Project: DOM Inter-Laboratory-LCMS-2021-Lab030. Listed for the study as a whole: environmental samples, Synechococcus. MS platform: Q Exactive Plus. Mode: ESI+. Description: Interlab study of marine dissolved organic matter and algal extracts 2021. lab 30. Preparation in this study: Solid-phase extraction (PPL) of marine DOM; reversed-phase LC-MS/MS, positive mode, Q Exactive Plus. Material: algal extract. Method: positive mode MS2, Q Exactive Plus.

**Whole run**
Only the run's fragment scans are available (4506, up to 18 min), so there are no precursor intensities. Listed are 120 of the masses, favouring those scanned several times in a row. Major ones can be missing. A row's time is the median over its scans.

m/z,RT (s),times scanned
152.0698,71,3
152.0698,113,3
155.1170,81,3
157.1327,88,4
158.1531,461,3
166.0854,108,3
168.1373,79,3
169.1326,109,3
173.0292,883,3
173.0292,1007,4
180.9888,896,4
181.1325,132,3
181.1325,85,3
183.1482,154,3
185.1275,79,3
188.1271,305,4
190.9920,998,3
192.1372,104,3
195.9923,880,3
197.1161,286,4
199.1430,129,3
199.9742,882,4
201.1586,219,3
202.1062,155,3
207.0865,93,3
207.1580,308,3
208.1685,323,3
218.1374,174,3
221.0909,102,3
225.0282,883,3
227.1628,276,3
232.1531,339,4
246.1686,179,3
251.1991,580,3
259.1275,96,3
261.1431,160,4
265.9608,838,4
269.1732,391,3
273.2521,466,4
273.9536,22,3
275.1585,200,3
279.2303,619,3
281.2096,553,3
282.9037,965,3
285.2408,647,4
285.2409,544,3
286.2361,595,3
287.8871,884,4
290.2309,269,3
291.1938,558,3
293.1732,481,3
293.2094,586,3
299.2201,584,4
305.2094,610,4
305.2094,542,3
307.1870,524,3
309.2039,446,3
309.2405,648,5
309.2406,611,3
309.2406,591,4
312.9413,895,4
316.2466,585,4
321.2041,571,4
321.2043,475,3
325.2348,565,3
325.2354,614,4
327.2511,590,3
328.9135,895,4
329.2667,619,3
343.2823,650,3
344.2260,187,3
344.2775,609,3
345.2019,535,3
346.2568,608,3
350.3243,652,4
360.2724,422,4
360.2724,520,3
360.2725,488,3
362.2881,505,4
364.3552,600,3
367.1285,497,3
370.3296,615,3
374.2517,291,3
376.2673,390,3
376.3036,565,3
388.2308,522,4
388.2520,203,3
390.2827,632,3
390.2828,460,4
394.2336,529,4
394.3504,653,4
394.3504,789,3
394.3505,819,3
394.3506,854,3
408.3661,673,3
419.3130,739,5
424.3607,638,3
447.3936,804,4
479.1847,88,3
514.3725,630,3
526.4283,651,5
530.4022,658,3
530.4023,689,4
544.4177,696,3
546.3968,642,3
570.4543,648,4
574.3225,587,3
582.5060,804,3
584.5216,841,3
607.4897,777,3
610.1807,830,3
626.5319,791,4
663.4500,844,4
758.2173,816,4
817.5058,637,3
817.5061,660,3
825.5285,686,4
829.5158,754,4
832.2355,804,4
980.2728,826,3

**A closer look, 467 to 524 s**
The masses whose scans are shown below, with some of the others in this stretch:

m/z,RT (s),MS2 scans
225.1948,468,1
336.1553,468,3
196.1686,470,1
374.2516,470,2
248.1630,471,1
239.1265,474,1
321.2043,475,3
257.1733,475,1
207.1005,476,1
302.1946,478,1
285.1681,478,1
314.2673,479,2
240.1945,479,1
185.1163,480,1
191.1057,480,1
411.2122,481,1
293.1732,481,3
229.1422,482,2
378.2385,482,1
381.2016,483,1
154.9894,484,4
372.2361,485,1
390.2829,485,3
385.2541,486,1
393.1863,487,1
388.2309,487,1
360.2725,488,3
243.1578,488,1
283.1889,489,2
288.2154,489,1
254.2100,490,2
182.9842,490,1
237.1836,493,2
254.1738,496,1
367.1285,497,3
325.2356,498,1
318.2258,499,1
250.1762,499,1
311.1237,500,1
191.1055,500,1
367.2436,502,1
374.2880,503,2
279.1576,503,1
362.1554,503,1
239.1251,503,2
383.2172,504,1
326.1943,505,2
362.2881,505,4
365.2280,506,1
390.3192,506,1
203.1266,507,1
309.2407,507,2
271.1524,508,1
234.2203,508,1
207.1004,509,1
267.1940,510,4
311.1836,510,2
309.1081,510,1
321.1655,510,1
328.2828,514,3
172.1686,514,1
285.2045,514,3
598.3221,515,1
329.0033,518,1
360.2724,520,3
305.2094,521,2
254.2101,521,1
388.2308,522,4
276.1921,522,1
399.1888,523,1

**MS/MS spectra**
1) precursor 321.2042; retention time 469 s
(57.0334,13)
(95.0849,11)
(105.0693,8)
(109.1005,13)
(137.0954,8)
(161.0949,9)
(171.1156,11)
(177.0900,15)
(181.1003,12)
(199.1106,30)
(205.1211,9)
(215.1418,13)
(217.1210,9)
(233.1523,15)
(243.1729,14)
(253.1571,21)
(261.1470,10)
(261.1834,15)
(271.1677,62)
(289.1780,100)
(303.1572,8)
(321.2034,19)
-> C19H29O4+; most likely C19H28O4 as [M+H]+. No structure assigned. (p = 0.85). Class: Fatty Acyls.
Peaks: 57.0334: C3H5O+ | 95.0849: C7H11+ | 105.0693: C8H9+ | 109.1005: C8H13+ | 137.0954: C9H13O+ loss of C10H16O3 | 161.0949: C11H13O+ loss of C8H16O3 | 171.1156: C13H15+ loss of C6H14O4 | 177.0900: C11H13O2+ loss of C8H16O2 | 205.1211: C13H17O2+ loss of C6H12O2 | 215.1418: C15H19O+ loss of C4H10O3 | 217.1210: C14H17O2+ loss of C5H12O2 | 233.1523: C15H21O2+ loss of C4H8O2 | 243.1729: C17H23O+ loss of C2H6O3 | 253.1571: C18H21O+ | 261.1470: C16H21O3+ loss of C3H8O | 261.1834: C17H25O2+ loss of C2H4O2 | 271.1677: C18H23O2+ | 289.1780: C18H25O3+ loss of CH4O | 321.2034: C19H29O4+ (precursor)

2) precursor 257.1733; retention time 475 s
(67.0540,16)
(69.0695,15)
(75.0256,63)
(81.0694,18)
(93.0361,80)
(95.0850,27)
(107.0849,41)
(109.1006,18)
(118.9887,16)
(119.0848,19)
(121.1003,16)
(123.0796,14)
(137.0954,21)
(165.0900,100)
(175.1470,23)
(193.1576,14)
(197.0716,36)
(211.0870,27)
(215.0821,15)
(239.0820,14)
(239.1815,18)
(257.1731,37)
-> Composition C14H25O4+; not identified further. A better scan would help confirm this. Some main peaks are unassigned, so the spectrum may be mixed.

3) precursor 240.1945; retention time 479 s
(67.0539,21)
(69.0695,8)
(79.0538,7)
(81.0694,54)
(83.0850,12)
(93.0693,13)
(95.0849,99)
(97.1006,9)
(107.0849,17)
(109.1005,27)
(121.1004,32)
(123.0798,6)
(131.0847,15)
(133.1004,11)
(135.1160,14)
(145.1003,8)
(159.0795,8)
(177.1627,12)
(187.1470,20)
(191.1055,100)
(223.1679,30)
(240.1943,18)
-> Composition C14H26NO2+; not identified further. (p = 0.99).
Peaks: 67.0539: C5H7+ loss of C9H19NO2 | 69.0695: C5H9+ loss of C9H17NO2 | 79.0538: C6H7+ loss of C8H19NO2 | 81.0694: C6H9+ loss of C8H17NO2 | 83.0850: C6H11+ loss of C8H15NO2 | 93.0693: C7H9+ loss of C7H17NO2 | 95.0849: C7H11+ loss of C7H15NO2 | 97.1006: C7H13+ loss of C7H13NO2 | 107.0849: C8H11+ loss of C6H15NO2 | 109.1005: C8H13+ loss of C6H13NO2 | 121.1004: C9H13+ loss of C5H13NO2 | 123.0798: C8H11O+ loss of C6H15NO | 131.0847: C10H11+ | 135.1160: C10H15+ loss of C4H11NO2 | 145.1003: C11H13+ | 177.1627: C13H21+ loss of CH5NO2 | 187.1470: C14H19+ loss of 2 H2O + NH3 | 223.1679: C14H23O2+ loss of NH3 | 240.1943: C14H26NO2+ (precursor)

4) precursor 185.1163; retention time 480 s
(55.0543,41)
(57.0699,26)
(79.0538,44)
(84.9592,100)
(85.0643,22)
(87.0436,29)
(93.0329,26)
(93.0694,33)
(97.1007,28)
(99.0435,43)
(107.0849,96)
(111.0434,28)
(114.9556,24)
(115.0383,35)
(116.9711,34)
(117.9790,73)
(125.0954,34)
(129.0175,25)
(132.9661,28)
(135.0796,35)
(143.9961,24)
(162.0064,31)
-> C10H17O3+; most likely C10H16O3 as [M+H]+. No structure assigned. (p = 0.76).
Peaks: 55.0543: C4H7+ loss of C6H10O3 | 57.0699: C4H9+ loss of C6H8O3 | 79.0538: C6H7+ loss of C4H10O3 | 85.0643: C5H9O+ loss of C5H8O2 | 87.0436: C4H7O2+ loss of C6H10O | 93.0329: C6H5O+ | 93.0694: C7H9+ loss of C3H8O3 | 97.1007: C7H13+ loss of C3H4O3 | 99.0435: C5H7O2+ loss of C5H10O | 107.0849: C8H11+ loss of C2H6O3 | 111.0434: C6H7O2+ loss of C4H10O | 115.0383: C5H7O3+ loss of C5H10 | 125.0954: C8H13O+ loss of C2H4O2 | 135.0796: C9H11O+

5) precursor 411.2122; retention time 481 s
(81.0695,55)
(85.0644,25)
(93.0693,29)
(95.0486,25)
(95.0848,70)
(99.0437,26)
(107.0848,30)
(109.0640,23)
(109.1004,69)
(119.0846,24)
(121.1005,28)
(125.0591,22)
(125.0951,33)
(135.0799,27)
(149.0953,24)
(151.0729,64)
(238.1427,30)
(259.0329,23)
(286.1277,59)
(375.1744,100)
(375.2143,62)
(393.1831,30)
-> C20H36KO6+; most likely C20H36O6 as [M+K]+. No structure assigned. Another ion of the same compound would help confirm this. (p = 0.83).
Peaks: 81.0695: C6H9+ | 85.0644: C5H9O+ | 93.0693: C7H9+ | 95.0486: C6H7O+ | 95.0848: C7H11+ | 99.0437: C5H7O2+ | 107.0848: C8H11+ | 109.0640: C7H9O+ | 109.1004: C8H13+ | 119.0846: C9H11+ | 121.1005: C9H13+ | 125.0591: C7H9O2+ | 125.0951: C8H13O+ | 135.0799: C9H11O+ | 149.0953: C10H13O+

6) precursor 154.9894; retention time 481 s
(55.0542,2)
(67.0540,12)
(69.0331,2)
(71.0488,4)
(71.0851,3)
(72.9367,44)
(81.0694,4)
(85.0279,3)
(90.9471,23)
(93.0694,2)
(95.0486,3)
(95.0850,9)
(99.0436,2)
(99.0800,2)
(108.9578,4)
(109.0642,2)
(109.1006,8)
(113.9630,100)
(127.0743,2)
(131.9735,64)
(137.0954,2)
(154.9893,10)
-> Reads as inorganic or metal-containing ion. (p = 0.80)

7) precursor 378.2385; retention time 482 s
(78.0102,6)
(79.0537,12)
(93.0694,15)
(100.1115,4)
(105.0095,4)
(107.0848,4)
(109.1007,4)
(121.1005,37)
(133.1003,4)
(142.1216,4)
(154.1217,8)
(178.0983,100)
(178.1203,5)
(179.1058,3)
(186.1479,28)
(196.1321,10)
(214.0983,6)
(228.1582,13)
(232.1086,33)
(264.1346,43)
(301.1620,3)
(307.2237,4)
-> Best ion formula, uncertain: C18H37NO5P+. The call may need more than this one scan. (p = 0.51).
Peaks: 79.0537: C6H7+ | 93.0694: C7H9+ | 100.1115: C6H14N+ | 121.1005: C9H13+ | 154.1217: C9H16NO+ | 186.1479: C10H20NO2+ loss of C8H17O3P | 196.1321: C11H18NO2+ | 232.1086: C10H19NO3P+ loss of C8H18O2 | 264.1346: C11H23NO4P+ loss of C7H14O

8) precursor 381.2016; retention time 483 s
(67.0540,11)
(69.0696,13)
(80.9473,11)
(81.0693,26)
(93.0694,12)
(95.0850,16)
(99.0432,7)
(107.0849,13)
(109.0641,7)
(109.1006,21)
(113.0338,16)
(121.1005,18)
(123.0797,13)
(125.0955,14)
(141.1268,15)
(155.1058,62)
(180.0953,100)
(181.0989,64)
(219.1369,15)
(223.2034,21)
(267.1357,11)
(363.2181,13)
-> C19H34KO5+; most likely C19H34O5 as [M+K]+. No structure assigned. Another ion of the same compound would help confirm this. (p = 0.86).
Peaks: 67.0540: C5H7+ | 69.0696: C5H9+ | 81.0693: C6H9+ | 93.0694: C7H9+ | 95.0850: C7H11+ | 99.0432: C5H7O2+ | 107.0849: C8H11+ | 109.0641: C7H9O+ | 109.1006: C8H13+ | 121.1005: C9H13+ | 123.0797: C8H11O+ | 125.0955: C8H13O+ | 141.1268: C9H17O+ | 155.1058: C9H15O2+ | 223.2034: C15H27O+ loss of C4H7KO4

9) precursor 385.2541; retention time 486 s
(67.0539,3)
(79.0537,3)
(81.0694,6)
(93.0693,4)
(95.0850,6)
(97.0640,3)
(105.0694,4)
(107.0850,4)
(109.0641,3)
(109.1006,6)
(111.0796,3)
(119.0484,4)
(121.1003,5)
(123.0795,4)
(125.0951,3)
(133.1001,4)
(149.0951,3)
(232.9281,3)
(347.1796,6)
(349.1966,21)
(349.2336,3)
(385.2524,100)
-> Mass differences fit 2 H2O to 349.2336. Small ions: 149.0951 C10H13O+, 133.1001 C10H13+, 125.0951 C8H13O+, 123.0795 C8H11O+, 121.1003 C9H13+, 111.0796 C7H11O+, 109.1006 C8H13+, 109.0641 C7H9O+, 107.0850 C8H11+, 105.0694 C8H9+, 97.0640 C6H9O+, 95.0850 C7H11+, 93.0693 C7H9+, 81.0694 C6H9+, 79.0537 C6H7+, 67.0539 C5H7+. No formula scored well. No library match.

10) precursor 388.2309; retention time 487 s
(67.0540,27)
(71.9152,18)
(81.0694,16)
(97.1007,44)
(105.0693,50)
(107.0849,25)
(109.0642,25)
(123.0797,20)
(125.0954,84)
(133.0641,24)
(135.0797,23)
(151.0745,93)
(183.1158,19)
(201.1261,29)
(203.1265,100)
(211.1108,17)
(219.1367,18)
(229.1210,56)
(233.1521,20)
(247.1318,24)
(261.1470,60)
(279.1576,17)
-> C19H34NO7+; most likely C19H30O7 as [M+NH4]+. No structure assigned. (p = 0.82).
Peaks: 67.0540: C5H7+ | 81.0694: C6H9+ | 97.1007: C7H13+ | 105.0693: C8H9+ | 107.0849: C8H11+ | 109.0642: C7H9O+ | 123.0797: C8H11O+ | 125.0954: C8H13O+ | 133.0641: C9H9O+ | 135.0797: C9H11O+ | 151.0745: C9H11O2+ | 183.1158: C14H15+ | 201.1261: C14H17O+ | 203.1265: C10H19O4+ loss of C9H15NO3 | 211.1108: C15H15O+ | 261.1470: C16H21O3+ | 279.1576: C16H23O4+

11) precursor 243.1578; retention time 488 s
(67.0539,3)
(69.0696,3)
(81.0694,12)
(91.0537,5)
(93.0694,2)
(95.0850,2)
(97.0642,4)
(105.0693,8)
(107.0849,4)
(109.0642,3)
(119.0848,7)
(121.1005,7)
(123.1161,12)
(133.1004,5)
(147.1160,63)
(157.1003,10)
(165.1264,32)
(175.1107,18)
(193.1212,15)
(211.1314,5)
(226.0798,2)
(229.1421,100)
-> A weak lead: FA 12:2;O2 methyl ester, C13H22O4, [M+H]+. (p = 0.55).
Peaks: 81.0694: C6H9+ loss of C7H14O4 | 91.0537: C7H7+ | 105.0693: C8H9+ | 119.0848: C9H11+ | 121.1005: C9H13+ loss of C4H10O4 | 123.1161: C9H15+ loss of C4H8O4 | 133.1004: C10H13+ | 147.1160: C11H15+ | 157.1003: C12H13+ | 165.1264: C11H17O+ loss of C2H6O3 | 175.1107: C12H15O+ | 193.1212: C12H17O2+ | 211.1314: C12H19O3+ loss of CH4O | 229.1421: C12H21O4+ loss of CH2

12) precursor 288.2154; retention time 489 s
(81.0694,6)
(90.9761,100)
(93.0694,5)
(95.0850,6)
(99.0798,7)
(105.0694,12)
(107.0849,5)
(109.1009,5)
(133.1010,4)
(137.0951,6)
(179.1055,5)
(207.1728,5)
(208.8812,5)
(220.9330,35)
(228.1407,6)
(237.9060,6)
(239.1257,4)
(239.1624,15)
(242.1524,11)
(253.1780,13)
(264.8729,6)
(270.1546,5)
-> Composition C15H30NO4+; not identified further. A better scan would help confirm this.

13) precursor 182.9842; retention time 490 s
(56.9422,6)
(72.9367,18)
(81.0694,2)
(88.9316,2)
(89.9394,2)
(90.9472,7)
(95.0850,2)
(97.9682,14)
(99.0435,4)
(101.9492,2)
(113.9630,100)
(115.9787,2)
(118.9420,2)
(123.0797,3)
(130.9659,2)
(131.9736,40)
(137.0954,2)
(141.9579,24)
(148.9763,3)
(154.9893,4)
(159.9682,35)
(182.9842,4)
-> Reads as inorganic or metal-containing ion. (p = 0.80)

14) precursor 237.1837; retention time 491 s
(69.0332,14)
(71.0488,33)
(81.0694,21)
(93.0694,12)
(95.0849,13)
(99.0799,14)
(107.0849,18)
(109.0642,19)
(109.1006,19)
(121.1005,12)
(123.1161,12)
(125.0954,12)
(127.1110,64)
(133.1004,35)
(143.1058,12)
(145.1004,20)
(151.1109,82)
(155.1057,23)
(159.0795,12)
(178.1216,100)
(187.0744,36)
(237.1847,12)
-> Composition C15H25O2+; not identified further. (p = 1.00).
Peaks: 69.0332: C4H5O+ loss of C11H20O | 71.0488: C4H7O+ loss of C11H18O | 81.0694: C6H9+ loss of C9H16O2 | 93.0694: C7H9+ loss of C8H16O2 | 95.0849: C7H11+ loss of C8H14O2 | 99.0799: C6H11O+ loss of C9H14O | 107.0849: C8H11+ loss of C7H14O2 | 109.0642: C7H9O+ loss of C8H16O | 109.1006: C8H13+ loss of C7H12O2 | 121.1005: C9H13+ loss of C6H12O2 | 123.1161: C9H15+ loss of C6H10O2 | 125.0954: C8H13O+ loss of C7H12O | 127.1110: C8H15O+ loss of C7H10O | 133.1004: C10H13+ loss of C5H12O2 | 143.1058: C8H15O2+ loss of C7H10 | 151.1109: C10H15O+ loss of C5H10O | 155.1057: C9H15O2+ loss of C6H10 | 237.1847: C15H25O2+ (precursor)

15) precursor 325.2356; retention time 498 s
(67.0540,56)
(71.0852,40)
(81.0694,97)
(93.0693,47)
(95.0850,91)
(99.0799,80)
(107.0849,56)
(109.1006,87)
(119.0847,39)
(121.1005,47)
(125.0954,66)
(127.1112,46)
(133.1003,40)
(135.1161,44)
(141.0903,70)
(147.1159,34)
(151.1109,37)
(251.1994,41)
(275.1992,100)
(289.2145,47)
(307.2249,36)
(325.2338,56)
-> Mass differences fit H2O to 307.2249, 2 H2O to 289.2145. Small ions: 151.1109 C10H15O+, 147.1159 C11H15+, 141.0903 C8H13O2+, 135.1161 C10H15+, 133.1003 C10H13+, 127.1112 C8H15O+, 125.0954 C8H13O+, 121.1005 C9H13+, 119.0847 C9H11+, 109.1006 C8H13+, 107.0849 C8H11+, 99.0799 C6H11O+, 95.0850 C7H11+, 93.0693 C7H9+, 81.0694 C6H9+, 71.0852 C5H11+, 67.0540 C5H7+. No formula scored well. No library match.

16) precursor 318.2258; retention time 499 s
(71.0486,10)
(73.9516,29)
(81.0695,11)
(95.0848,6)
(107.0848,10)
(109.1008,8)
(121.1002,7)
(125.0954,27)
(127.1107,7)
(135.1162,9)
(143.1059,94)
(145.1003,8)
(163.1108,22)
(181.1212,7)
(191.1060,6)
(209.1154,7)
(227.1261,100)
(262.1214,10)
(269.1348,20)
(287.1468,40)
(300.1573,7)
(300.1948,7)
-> Composition C16H32NO5+; not identified further. A better scan would help confirm this.

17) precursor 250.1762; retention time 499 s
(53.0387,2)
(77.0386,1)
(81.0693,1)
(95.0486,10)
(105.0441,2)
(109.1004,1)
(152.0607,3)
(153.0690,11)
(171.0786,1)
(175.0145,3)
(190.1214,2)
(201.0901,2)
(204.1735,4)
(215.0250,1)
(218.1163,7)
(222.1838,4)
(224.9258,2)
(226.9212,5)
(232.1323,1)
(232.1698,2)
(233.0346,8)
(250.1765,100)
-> Composition C13H25NNaO2+; not identified further. Another ion of the same compound would help confirm this.

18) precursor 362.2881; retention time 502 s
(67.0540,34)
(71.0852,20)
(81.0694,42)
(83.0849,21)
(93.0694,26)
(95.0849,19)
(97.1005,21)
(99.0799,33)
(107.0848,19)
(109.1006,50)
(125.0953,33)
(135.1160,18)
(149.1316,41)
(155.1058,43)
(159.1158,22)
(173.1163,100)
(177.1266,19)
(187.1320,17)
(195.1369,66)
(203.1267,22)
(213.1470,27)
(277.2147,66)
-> C19H40NO5+; most likely C19H36O5 as [M+NH4]+. No structure assigned. (p = 0.96). Class: Fatty Acyls.
Peaks: 67.0540: C5H7+ | 71.0852: C5H11+ | 81.0694: C6H9+ | 83.0849: C6H11+ | 93.0694: C7H9+ | 95.0849: C7H11+ | 97.1005: C7H13+ | 99.0799: C6H11O+ | 107.0848: C8H11+ | 109.1006: C8H13+ | 125.0953: C8H13O+ | 135.1160: C10H15+ | 149.1316: C11H17+ | 155.1058: C9H15O2+ | 159.1158: C12H15+ | 173.1163: C9H17O3+ loss of C10H23NO2 | 177.1266: C12H17O+ | 187.1320: C10H19O3+ loss of C9H21NO2 | 195.1369: C12H19O2+ | 203.1267: C10H19O4+ loss of C9H21NO | 277.2147: C18H29O2+

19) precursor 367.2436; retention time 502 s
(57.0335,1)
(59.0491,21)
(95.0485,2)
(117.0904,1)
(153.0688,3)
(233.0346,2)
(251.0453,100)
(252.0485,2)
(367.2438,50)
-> Elutes with scan 18, and the two masses fit one molecule, C19H36O5, as [M+NH4]+ there and [M+Na]+ here. The ion is then C19H36NaO5+.

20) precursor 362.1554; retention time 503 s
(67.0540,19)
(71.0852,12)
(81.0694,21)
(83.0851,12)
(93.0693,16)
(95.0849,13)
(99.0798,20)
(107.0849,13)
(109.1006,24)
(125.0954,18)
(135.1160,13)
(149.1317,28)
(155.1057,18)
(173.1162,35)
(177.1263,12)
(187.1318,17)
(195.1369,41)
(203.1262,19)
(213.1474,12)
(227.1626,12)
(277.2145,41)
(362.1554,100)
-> Small ions: 173.1162 C9H17O3+, 155.1057 C9H15O2+, 149.1317 C11H17+, 135.1160 C10H15+, 125.0954 C8H13O+, 109.1006 C8H13+, 107.0849 C8H11+, 99.0798 C6H11O+, 95.0849 C7H11+, 93.0693 C7H9+, 83.0851 C6H11+, 81.0694 C6H9+, 71.0852 C5H11+, 67.0540 C5H7+. No formula scored well. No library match.

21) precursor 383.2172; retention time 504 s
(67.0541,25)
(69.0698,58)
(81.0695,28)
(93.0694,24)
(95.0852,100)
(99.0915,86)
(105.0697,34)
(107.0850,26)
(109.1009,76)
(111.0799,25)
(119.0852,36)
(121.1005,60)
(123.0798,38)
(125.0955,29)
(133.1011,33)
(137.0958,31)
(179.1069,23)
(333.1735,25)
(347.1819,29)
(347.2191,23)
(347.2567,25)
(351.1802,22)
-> Appears at about the same time as scan 18, and the two masses fit one molecule, C19H36O5, as [M+NH4]+ there and [M+K]+ here. A weak lead: FA 18:1;O3 methyl ester, C19H36O5, [M+K]+. Another ion of the same compound would help confirm this. (p = 0.55).
Peaks: 67.0541: C5H7+ | 69.0698: C5H9+ | 81.0695: C6H9+ | 93.0694: C7H9+ | 95.0852: C7H11+ | 105.0697: C8H9+ | 107.0850: C8H11+ | 109.1009: C8H13+ | 111.0799: C7H11O+ | 119.0852: C9H11+ | 121.1005: C9H13+ | 123.0798: C8H11O+ | 125.0955: C8H13O+ | 133.1011: C10H13+ | 137.0958: C9H13O+

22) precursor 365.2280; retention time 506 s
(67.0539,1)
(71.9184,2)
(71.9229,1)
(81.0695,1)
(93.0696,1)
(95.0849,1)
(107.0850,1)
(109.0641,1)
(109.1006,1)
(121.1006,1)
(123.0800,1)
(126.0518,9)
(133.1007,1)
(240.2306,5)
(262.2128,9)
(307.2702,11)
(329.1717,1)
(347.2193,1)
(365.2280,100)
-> Best ion formula, uncertain: C19H34NaO5+. Another ion of the same compound would help confirm this.

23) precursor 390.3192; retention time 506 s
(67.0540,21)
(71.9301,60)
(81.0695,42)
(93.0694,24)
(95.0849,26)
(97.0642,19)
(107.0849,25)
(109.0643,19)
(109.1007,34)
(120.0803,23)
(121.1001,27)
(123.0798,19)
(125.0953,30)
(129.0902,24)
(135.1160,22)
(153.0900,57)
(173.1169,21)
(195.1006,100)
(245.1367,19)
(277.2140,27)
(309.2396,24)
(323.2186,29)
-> Small ions: 153.0900 C9H13O2+, 135.1160 C10H15+, 129.0902 C7H13O2+, 125.0953 C8H13O+, 123.0798 C8H11O+, 121.1001 C9H13+, 120.0803 C8H10N+, 109.1007 C8H13+, 109.0643 C7H9O+, 107.0849 C8H11+, 97.0642 C6H9O+, 95.0849 C7H11+, 93.0694 C7H9+, 81.0695 C6H9+, 67.0540 C5H7+. No formula scored well. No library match.

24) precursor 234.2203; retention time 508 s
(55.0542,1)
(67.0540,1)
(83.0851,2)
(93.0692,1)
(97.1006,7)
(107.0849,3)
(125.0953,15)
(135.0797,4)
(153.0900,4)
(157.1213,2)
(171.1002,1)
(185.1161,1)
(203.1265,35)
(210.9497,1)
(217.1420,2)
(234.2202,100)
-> Small ions: 107.0849 C8H11+, 97.1006 C7H13+, 83.0851 C6H11+. No formula scored well. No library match.

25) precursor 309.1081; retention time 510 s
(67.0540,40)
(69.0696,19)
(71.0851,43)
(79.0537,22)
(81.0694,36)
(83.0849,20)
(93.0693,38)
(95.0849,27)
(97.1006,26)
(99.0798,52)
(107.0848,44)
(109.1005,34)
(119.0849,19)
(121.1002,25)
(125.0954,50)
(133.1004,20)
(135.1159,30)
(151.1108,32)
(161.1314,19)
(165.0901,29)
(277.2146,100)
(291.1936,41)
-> Small ions: 165.0901 C10H13O2+, 151.1108 C10H15O+, 135.1159 C10H15+, 133.1004 C10H13+, 125.0954 C8H13O+, 121.1002 C9H13+, 119.0849 C9H11+, 109.1005 C8H13+, 107.0848 C8H11+, 99.0798 C6H11O+, 97.1006 C7H13+, 95.0849 C7H11+, 93.0693 C7H9+, 83.0849 C6H11+, 81.0694 C6H9+, 79.0537 C6H7+, 71.0851 C5H11+, 69.0696 C5H9+, 67.0540 C5H7+. No formula scored well. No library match.

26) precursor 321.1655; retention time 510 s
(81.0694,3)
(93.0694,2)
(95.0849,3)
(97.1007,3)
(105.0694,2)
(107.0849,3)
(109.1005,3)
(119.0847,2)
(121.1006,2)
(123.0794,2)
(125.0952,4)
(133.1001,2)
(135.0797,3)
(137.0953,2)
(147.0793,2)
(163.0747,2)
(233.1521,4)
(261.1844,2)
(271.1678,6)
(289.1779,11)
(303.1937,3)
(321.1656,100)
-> Composition C16H26NaO5+; not identified further. Another ion of the same compound would help confirm this. (p = 0.91).
Peaks: 81.0694: C6H9+ | 93.0694: C7H9+ | 95.0849: C7H11+ | 97.1007: C7H13+ | 105.0694: C8H9+ | 107.0849: C8H11+ | 109.1005: C8H13+ | 119.0847: C9H11+ | 121.1006: C9H13+ | 123.0794: C8H11O+ loss of C8H15NaO4 | 125.0952: C8H13O+ loss of C8H13NaO4 | 133.1001: C10H13+ loss of C6H13NaO5 | 135.0797: C9H11O+ loss of C7H15NaO4 | 137.0953: C9H13O+ loss of C7H13NaO4 | 147.0793: C10H11O+ | 163.0747: C10H11O2+ | 233.1521: C15H21O2+ | 321.1656: C16H26NaO5+ (precursor)

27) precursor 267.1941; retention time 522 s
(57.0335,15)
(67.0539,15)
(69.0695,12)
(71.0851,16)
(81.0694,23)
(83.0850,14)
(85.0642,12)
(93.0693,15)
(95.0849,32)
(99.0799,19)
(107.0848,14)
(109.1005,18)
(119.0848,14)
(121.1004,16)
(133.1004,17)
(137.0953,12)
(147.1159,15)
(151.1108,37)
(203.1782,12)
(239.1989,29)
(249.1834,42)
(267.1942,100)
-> Level 3: related to FA 18:3;O, with -C2H4 (-28.0313 Da). That gives C16H26O3 ([M+H]+). Suggests C2H4 fewer (chain two carbons shorter). Treat the relationship as a lead only.
Peaks: 57.0335: C3H5O+ | 67.0539: C5H7+ | 69.0695: C5H9+ loss of C11H18O3 | 71.0851: C5H11+ loss of C11H16O3 | 81.0694: C6H9+ loss of C10H18O3 | 83.0850: C6H11+ loss of C10H16O3 | 85.0642: C5H9O+ loss of C11H18O2 | 93.0693: C7H9+ loss of C9H18O3 | 95.0849: C7H11+ loss of C9H16O3 | 99.0799: C6H11O+ loss of C10H16O2 | 107.0848: C8H11+ loss of C8H16O3 | 109.1005: C8H13+ loss of C8H14O3 | 119.0848: C9H11+ loss of C7H16O3 | 121.1004: C9H13+ loss of C7H14O3 | 133.1004: C10H13+ loss of C6H14O3 | 137.0953: C9H13O+ loss of C7H14O2 | 147.1159: C11H15+ loss of C5H12O3 | 151.1108: C10H15O+ loss of C6H12O2 | 249.1834: C16H25O2+ loss of H2O | 267.1942: C16H27O3+ (precursor)

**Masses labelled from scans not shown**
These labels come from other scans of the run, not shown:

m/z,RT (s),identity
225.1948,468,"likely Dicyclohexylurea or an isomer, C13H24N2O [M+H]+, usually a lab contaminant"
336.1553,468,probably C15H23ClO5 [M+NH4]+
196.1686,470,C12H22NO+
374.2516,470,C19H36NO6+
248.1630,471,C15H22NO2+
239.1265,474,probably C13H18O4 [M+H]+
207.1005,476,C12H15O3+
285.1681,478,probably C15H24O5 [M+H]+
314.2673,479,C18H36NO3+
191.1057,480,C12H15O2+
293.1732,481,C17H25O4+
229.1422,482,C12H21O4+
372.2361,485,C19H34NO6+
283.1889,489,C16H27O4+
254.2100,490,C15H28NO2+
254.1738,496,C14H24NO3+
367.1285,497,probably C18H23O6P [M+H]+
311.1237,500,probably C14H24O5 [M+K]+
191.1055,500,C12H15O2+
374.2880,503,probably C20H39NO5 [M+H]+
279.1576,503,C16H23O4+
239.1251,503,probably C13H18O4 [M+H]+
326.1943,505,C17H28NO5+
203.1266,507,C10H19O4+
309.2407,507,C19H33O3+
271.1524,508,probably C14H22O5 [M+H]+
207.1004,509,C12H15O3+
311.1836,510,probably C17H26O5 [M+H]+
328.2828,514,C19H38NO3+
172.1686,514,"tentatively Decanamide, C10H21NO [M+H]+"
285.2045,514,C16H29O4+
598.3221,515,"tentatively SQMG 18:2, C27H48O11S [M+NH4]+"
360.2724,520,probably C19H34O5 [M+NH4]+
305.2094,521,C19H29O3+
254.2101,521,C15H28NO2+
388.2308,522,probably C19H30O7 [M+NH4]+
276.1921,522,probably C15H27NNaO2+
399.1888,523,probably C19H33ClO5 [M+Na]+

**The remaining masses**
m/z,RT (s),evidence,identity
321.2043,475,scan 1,probably C19H28O4 [M+H]+
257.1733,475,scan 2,probably C14H25O4+ (the spectrum may be mixed)
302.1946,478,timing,probably [M+NH4]+ of the molecule that gives 285.1681 (C15H24O5)
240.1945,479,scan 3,C14H26NO2+
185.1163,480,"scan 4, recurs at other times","probably C10H16O3 [M+H]+ (perhaps background, or a peak's tail)"
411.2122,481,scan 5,probably C20H36O6 [M+K]+
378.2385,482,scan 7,tentatively C18H37NO5P+
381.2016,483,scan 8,probably C19H34O5 [M+K]+
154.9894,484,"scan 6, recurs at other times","probably an inorganic or metal-containing ion (perhaps background, or a peak's tail)"
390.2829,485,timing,probably [M+NH4]+ of the molecule that gives 411.2122 (C20H36O6)
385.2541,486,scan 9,no label
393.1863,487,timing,probably [M+Na]+ of the molecule that gives 388.2309 (C19H30O7)
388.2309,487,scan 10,probably C19H30O7 [M+NH4]+
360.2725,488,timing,probably [M+NH4]+ of the molecule that gives 381.2016 (C19H34O5)
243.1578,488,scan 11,"tentatively FA 12:2;O2 methyl ester, C13H22O4 [M+H]+"
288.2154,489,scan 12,probably C15H30NO4+
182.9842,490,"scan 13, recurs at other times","probably an inorganic or metal-containing ion (perhaps background, or a peak's tail)"
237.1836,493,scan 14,C15H25O2+
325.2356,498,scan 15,no label
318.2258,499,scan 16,probably C16H32NO5+
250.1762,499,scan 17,probably C13H25NNaO2+
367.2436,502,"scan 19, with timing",probably [M+Na]+ of the molecule that gives 383.2172 (tentatively FA 18:1;O3 methyl ester)
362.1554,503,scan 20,no label
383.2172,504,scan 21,"tentatively FA 18:1;O3 methyl ester, C19H36O5 [M+K]+"
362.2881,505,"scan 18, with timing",probably [M+NH4]+ of the molecule that gives 383.2172 (tentatively FA 18:1;O3 methyl ester)
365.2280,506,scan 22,tentatively C19H34NaO5+
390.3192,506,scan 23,no label
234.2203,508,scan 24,no label
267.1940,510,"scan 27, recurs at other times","probably C16H26O3 [M+H]+ (perhaps background, or a peak's tail)"
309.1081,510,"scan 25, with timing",probably [M+K]+ of the molecule that gives 271.1524 (C14H22O5)
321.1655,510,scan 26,probably C16H26NaO5+
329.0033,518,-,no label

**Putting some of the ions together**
- At 478 s, 2 masses probably come from one molecule, C15H24O5: 285.1681 [M+H]+ and 302.1946 [M+NH4]+.
- At 481 s, 2 masses probably come from one molecule, C20H36O6: 411.2122 [M+K]+ and 390.2829 [M+NH4]+.
- At 483 s, 2 masses probably come from one molecule, C19H34O5: 381.2016 [M+K]+ and 360.2725 [M+NH4]+.
- At 487 s, 2 masses probably come from one molecule, C19H30O7: 388.2309 [M+NH4]+ and 393.1863 [M+Na]+.
- At 504 s, 3 masses probably come from one molecule, tentatively FA 18:1;O3 methyl ester (C19H36O5): 383.2172 [M+K]+, 367.2436 [M+Na]+ and 362.2881 [M+NH4]+.
- At 508 s, 2 masses probably come from one molecule, C14H22O5: 271.1524 [M+H]+ and 309.1081 [M+K]+.